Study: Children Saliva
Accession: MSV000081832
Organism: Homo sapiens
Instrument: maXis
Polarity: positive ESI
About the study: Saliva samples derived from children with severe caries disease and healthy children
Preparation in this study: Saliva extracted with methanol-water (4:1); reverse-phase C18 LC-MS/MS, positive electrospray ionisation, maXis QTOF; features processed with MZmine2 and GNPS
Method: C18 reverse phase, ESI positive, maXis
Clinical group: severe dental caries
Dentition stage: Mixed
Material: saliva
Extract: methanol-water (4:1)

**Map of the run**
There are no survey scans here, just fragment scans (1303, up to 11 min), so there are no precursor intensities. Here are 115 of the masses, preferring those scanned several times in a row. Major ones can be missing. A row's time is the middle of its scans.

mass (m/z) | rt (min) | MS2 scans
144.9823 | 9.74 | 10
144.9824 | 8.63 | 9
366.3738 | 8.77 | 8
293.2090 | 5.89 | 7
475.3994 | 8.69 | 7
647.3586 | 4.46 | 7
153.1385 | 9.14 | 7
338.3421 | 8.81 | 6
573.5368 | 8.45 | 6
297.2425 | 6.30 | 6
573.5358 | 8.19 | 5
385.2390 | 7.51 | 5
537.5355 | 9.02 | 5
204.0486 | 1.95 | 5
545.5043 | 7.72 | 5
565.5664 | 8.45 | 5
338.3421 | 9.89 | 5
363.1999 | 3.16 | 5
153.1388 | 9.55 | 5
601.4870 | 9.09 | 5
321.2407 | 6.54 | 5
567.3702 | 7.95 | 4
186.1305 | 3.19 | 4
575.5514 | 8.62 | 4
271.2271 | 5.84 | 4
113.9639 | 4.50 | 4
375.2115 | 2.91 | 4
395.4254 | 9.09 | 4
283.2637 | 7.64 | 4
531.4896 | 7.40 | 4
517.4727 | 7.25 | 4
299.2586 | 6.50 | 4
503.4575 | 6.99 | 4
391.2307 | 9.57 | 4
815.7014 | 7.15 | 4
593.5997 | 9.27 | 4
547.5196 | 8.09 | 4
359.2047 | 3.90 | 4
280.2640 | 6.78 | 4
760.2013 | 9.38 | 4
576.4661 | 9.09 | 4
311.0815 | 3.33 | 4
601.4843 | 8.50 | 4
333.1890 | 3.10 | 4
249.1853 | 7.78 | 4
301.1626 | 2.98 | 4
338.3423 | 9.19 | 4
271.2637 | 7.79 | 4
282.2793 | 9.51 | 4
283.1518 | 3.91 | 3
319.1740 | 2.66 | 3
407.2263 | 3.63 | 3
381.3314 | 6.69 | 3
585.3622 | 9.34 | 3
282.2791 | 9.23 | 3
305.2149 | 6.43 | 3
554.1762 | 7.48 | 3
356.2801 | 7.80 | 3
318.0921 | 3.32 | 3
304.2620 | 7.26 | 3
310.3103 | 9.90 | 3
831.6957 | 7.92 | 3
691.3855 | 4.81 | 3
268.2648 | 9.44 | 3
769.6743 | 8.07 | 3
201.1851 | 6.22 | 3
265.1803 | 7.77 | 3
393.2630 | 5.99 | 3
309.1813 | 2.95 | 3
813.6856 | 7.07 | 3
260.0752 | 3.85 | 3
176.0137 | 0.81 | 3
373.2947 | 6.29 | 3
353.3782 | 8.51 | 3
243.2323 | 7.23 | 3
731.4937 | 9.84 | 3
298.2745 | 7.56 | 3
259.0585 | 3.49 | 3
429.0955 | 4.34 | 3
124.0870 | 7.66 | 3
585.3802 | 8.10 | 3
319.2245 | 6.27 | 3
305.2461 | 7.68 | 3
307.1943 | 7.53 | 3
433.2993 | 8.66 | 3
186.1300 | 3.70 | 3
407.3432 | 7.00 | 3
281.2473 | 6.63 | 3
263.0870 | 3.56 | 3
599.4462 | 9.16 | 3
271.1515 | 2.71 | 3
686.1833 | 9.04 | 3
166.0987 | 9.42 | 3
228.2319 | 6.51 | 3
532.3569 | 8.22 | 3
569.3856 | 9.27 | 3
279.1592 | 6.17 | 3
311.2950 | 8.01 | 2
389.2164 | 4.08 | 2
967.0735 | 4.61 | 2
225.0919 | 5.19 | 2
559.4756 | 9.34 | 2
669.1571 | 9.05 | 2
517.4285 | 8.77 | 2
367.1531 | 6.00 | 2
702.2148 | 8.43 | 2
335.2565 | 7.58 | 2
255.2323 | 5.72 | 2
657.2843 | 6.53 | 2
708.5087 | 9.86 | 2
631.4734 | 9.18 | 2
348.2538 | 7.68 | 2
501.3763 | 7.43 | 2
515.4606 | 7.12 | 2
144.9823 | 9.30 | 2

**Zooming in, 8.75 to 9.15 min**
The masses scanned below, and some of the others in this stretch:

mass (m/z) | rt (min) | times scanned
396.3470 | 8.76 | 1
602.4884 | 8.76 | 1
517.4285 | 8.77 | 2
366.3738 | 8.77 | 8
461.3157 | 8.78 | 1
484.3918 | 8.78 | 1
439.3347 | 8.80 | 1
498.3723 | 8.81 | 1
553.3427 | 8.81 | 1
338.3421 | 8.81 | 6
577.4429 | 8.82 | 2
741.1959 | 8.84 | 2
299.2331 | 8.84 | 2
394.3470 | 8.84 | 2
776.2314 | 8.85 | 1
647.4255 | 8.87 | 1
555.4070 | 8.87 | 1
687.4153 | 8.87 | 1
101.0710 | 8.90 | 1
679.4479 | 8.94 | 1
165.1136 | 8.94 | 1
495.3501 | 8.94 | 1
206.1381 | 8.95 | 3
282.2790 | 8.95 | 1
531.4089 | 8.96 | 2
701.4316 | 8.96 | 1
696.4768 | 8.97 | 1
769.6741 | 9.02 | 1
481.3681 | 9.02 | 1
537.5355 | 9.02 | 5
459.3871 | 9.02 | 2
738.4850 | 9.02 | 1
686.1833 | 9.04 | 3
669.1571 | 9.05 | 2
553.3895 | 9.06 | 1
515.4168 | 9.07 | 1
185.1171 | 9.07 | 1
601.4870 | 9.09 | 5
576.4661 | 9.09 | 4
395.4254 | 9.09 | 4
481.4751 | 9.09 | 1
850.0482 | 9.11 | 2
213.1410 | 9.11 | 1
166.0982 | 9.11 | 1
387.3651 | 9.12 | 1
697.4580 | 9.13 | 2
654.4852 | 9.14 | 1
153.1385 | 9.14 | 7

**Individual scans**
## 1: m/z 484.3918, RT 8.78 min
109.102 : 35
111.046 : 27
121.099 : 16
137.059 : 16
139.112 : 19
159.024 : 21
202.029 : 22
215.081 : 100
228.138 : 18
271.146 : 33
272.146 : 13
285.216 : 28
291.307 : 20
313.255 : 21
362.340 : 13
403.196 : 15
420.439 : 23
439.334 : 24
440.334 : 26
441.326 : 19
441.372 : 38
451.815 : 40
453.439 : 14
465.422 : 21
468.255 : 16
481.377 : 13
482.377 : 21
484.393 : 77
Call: Mass differences fit C2H7N to 439.334. By mass alone: 109.102 C8H13+. No formula scored well. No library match.

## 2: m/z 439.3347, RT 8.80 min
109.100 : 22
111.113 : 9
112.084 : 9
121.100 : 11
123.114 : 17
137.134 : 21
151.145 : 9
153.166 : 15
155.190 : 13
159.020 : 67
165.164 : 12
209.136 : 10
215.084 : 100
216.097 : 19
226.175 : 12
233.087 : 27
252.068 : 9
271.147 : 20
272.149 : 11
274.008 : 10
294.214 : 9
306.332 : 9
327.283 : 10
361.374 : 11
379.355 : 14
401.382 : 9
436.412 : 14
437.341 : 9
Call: Best ion formula, uncertain: C26H48O3P+. Confidence 0.70.
Fragment ions:
121.100 C9H13+
159.020 C6H8O3P+
165.164 C12H21+
215.084 C10H16O3P+
271.147 C14H24O3P+ (C12H24 lost)
Chance of each structure for C26H47O3P [M+H]+:
didecyl phenyl phosphite, CCCCCCCCCCOP(OCCCCCCCCCC)Oc1ccccc1: 0.19
bis(8-methylnonyl) phenyl phosphite, CC(C)CCCCCCCOP(OCCCCCCCC(C)C)Oc1ccccc1: 0.06
(4-tert-butylphenyl) bis(2-ethylhexyl) phosphite, CCCCC(CC)COP(OCC(CC)CCCC)Oc1ccc(C(C)(C)C)cc1: 0.06
[dodecoxy(octoxy)phosphoryl]benzene, CCCCCCCCCCCCOP(=O)(OCCCCCCCC)c1ccccc1: 0.05
not listed: 0.64

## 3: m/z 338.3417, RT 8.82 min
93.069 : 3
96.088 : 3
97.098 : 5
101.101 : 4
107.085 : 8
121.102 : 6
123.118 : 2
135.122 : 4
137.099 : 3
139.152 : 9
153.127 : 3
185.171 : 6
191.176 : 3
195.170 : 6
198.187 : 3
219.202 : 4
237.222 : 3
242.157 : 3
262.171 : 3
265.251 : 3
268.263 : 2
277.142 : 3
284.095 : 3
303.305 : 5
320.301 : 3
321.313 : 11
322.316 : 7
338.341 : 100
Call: The ion is C22H44NO+.

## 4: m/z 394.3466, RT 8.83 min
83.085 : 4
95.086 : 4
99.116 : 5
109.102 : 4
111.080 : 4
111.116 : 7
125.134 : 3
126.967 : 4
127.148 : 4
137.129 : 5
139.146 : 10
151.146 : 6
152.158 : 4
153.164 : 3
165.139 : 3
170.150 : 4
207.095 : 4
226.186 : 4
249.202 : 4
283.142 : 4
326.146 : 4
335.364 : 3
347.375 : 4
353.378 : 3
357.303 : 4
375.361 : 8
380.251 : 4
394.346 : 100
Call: By mass alone: 165.139 C10H17N2+, 153.164 C11H21+, 127.148 C9H19+, 111.116 C8H15+, 109.102 C8H13+, 99.116 C7H15+, 95.086 C7H11+, 83.085 C6H11+. No formula scored well. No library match.

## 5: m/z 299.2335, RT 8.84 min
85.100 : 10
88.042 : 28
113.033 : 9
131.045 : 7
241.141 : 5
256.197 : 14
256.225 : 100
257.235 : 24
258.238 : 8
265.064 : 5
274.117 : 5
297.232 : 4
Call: Candidate ion formulas, none certain: C16H31N2O3+, score 0.30. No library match.

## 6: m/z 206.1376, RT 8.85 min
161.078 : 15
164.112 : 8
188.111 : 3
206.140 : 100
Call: Best ion formula, uncertain: C9H20NO4+. A better scan would help confirm this.

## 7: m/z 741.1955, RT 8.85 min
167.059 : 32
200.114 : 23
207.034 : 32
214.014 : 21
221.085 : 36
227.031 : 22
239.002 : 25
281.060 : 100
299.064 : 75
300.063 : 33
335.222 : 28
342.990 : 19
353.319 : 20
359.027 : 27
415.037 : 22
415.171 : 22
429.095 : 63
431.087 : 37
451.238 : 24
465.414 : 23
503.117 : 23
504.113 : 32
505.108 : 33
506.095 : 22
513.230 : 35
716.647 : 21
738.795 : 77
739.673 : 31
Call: Reads as siloxane background ion. A better scan would help confirm this. Confidence 0.93.

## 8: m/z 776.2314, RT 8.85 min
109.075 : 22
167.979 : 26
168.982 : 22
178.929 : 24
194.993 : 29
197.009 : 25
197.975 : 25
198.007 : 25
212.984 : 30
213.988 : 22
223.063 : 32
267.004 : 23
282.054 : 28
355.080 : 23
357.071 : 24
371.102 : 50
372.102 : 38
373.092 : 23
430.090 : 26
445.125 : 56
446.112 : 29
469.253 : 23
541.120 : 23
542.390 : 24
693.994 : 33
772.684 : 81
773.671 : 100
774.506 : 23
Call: Reads as siloxane background ion. A better scan would help confirm this. Confidence 0.93.

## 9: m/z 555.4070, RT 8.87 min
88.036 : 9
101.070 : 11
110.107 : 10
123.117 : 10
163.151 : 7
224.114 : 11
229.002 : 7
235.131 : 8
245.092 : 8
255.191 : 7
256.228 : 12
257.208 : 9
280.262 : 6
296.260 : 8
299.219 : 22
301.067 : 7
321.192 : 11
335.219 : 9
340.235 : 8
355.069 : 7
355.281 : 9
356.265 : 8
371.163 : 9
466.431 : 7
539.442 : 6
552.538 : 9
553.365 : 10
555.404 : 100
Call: By mass alone: 123.117 C9H15+, 101.070 C4H9N2O+. No formula scored well. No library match.

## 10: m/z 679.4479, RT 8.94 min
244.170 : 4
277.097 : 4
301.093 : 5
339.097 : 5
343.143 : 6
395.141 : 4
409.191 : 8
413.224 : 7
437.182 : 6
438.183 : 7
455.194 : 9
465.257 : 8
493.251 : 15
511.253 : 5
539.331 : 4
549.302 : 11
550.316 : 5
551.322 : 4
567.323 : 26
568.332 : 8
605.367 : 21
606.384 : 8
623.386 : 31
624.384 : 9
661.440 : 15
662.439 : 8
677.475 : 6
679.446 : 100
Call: Best ion formula, uncertain: C42H64O5P+. A better scan would help confirm this. Confidence 0.80.
Fragment ions:
277.097 C15H18O3P+
343.143 C20H24O3P+
395.141 C23H24O4P+
409.191 C25H30O3P+
413.224 C25H34O3P+
465.257 C29H38O3P+
493.251 C30H38O4P+ (C12H26O lost)
539.331 C33H48O4P+ (C9H16O lost)
567.323 C34H48O5P+ (C8H16 lost)
568.332 C34H49O5P+•
606.384 C38H55O4P+•
623.386 C38H56O5P+ (C4H8 lost)
661.440 C42H62O4P+ (H2O lost)
679.446 precursor

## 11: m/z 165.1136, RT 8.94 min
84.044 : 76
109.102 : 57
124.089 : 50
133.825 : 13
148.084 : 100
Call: No formula scored well. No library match.

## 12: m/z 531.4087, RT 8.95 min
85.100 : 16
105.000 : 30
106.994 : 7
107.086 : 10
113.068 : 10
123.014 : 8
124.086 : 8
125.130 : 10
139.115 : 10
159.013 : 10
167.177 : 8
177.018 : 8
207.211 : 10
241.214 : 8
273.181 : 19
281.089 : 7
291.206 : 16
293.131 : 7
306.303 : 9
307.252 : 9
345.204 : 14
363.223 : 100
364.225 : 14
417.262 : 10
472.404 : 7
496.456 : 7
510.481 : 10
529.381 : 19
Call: Best ion formula, uncertain: C30H59O5S+.

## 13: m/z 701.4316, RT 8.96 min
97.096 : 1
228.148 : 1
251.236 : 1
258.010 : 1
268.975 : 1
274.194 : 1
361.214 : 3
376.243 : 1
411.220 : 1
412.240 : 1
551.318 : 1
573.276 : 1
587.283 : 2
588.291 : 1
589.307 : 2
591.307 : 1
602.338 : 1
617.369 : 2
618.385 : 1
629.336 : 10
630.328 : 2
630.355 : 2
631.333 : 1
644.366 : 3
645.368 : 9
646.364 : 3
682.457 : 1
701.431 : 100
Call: Best ion formula, uncertain: C42H63NaO5P+. This ion alone may not settle the call. Confidence 0.77.
Fragment ions:
228.148 C14H21NaO+•
573.276 C33H43NaO5P+ (C9H20 lost)
589.307 C34H47NaO5P+ (C8H16 lost)
617.369 C37H55NaO4P+ (C5H8O lost)
629.336 C37H51NaO5P+ (C5H12 lost)
645.368 C38H55NaO5P+ (C4H8 lost)
701.431 precursor

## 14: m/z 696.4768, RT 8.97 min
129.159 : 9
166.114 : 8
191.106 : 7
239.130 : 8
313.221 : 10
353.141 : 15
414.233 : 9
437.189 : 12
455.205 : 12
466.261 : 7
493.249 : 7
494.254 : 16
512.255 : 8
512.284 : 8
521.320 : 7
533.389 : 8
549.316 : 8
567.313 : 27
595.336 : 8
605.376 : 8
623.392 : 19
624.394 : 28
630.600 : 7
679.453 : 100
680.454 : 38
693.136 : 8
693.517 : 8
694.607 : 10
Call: Best ion formula, uncertain: C42H67NO5P+. This ion alone may not settle the call.

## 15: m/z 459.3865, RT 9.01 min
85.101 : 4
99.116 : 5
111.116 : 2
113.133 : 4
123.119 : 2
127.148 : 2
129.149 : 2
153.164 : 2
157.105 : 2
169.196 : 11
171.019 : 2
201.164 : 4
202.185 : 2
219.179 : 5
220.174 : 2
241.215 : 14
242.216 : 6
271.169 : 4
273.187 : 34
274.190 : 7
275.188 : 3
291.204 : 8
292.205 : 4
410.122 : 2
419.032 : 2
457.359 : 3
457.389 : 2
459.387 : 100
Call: Best ion formula, uncertain: C27H55O3S+. Confidence 0.70.
Fragment ions:
85.101 C6H13+
99.116 C7H15+
111.116 C8H15+
113.133 C8H17+
127.148 C9H19+
153.164 C11H21+
157.105 C9H17S+
169.196 C12H25+
201.164 C15H21+
219.179 C12H27OS+
241.215 C15H29O2+
273.187 C15H29O2S+ (C12H26O lost)
459.387 precursor
Chance of each structure for C27H54O3S [M+H]+:
CCCCCCCCCCCCOC(=O)CCS(=O)CCCCCCCCCCCC (in silico): 0.13
not listed: 0.87

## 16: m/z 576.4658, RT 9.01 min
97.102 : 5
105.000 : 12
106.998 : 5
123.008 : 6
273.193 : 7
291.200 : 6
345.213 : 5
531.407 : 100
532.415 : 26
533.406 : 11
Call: Best ion formula, uncertain: C32H66NO5S+. A better scan would help confirm this. Confidence 0.80.
Fragment ions:
97.102 C7H13+
105.000 C3H5O2S+
106.998 C2H3O5+
291.200 C15H31O3S+
531.407 C30H59O5S+ (C2H7N lost)

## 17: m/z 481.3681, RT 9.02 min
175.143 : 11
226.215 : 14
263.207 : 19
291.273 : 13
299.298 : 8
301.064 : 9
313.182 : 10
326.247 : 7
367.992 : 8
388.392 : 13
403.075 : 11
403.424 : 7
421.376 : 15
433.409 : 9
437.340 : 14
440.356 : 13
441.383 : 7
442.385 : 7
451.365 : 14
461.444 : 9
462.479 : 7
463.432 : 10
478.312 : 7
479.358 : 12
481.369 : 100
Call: Best ion formula, uncertain: C27H54NaO3S+. This ion alone may not settle the call.

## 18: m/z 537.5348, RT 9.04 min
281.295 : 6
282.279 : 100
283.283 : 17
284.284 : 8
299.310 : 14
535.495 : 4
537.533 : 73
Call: [M+H]+ of C34H68N2O2; a weak lead is N-[2-(hexadecanoylamino)ethyl]hexadecanamide, CCCCCCCCCCCCCCCC(=O)NCCNC(=O)CCCCCCCCCCCCCCC or something close to it. Confidence 0.69. Likely class: Fatty Acyls.
Fragment ions:
281.295 C18H37N2+
282.279 C18H36NO+
537.533 precursor

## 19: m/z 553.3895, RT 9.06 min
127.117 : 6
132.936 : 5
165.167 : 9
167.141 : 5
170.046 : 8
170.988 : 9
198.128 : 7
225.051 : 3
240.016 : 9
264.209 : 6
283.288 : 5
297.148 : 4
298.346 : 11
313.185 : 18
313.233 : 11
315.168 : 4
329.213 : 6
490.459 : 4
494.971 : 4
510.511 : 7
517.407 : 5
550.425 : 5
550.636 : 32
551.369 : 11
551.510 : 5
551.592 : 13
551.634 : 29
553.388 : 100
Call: Best ion formula, uncertain: C33H54NaO5+. A better scan would help confirm this.

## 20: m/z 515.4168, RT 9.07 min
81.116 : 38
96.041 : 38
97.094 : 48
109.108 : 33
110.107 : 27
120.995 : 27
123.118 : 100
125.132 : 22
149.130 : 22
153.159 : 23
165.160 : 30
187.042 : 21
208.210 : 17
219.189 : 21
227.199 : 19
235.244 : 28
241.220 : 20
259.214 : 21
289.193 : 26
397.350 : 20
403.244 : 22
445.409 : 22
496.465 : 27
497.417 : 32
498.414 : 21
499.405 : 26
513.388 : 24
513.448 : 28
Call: Best ion formula, uncertain: C30H59O4S+. A better scan would help confirm this. Much of the strong signal is not assigned to this ion.

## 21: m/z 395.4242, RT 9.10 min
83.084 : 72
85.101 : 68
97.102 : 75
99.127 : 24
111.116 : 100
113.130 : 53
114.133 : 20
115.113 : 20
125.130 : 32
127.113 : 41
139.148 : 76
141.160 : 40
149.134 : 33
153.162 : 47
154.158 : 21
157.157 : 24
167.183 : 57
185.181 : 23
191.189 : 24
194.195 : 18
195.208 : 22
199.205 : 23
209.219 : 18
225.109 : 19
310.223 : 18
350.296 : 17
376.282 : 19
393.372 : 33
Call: Best ion formula, uncertain: C27H55O+. A better scan would help confirm this. Much of the strong signal is not assigned to this ion.

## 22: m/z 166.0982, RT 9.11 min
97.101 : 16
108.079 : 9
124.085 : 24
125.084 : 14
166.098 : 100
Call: Best ion formula, uncertain: C8H12N3O+. A better scan would help confirm this.

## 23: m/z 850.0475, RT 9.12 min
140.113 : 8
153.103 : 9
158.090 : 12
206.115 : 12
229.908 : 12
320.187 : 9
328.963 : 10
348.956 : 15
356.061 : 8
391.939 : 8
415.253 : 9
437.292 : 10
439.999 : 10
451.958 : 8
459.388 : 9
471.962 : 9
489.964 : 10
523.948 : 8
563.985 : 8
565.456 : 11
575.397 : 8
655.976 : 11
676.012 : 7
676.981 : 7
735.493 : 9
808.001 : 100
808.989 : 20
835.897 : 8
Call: Mass differences fit C3H6 to 808.001. By mass alone: 153.103 C8H13N2O+. No formula scored well. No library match.

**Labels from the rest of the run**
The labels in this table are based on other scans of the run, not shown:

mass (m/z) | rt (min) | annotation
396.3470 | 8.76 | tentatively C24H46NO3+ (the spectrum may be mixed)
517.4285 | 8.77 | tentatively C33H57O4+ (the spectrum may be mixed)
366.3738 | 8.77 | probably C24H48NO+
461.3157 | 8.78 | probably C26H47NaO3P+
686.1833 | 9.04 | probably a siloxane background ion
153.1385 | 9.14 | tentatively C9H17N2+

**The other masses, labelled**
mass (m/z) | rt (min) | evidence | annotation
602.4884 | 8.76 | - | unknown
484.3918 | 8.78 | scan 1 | unknown
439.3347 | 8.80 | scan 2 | tentatively C26H48O3P+
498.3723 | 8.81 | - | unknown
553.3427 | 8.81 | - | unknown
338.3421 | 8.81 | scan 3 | probably C22H44NO+
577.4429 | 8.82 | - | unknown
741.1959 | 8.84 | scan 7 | probably a siloxane background ion
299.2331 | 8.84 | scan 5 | unknown
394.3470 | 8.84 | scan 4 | unknown
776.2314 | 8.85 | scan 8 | probably a siloxane background ion
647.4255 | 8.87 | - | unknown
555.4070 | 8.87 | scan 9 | unknown
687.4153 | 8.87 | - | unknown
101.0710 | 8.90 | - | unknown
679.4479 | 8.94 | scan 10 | tentatively C42H64O5P+
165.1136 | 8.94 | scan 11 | unknown
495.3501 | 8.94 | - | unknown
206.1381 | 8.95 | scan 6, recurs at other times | tentatively C9H20NO4+ (perhaps background, or a peak's tail)
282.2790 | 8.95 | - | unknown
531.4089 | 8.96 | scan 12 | tentatively C30H59O5S+
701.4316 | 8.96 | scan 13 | tentatively C42H63NaO5P+
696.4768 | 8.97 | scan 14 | tentatively C42H67NO5P+
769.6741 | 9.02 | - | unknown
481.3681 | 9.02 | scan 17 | tentatively C27H54NaO3S+
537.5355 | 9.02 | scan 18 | tentatively N-[2-(hexadecanoylamino)ethyl]hexadecanamide or an isomer, C34H68N2O2 [M+H]+, usually a lab contaminant
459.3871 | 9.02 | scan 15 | tentatively C27H55O3S+
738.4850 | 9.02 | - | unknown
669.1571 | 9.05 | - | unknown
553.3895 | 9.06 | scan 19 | tentatively C33H54NaO5+
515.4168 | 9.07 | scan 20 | tentatively C30H59O4S+ (the spectrum may be mixed)
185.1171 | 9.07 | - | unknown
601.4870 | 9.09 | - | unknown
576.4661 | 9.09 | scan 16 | tentatively C32H66NO5S+
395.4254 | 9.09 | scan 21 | tentatively C27H55O+ (the spectrum may be mixed)
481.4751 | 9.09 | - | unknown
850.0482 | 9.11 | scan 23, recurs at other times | unknown (perhaps background, or a peak's tail)
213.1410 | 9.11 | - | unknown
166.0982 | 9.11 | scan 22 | tentatively C8H12N3O+
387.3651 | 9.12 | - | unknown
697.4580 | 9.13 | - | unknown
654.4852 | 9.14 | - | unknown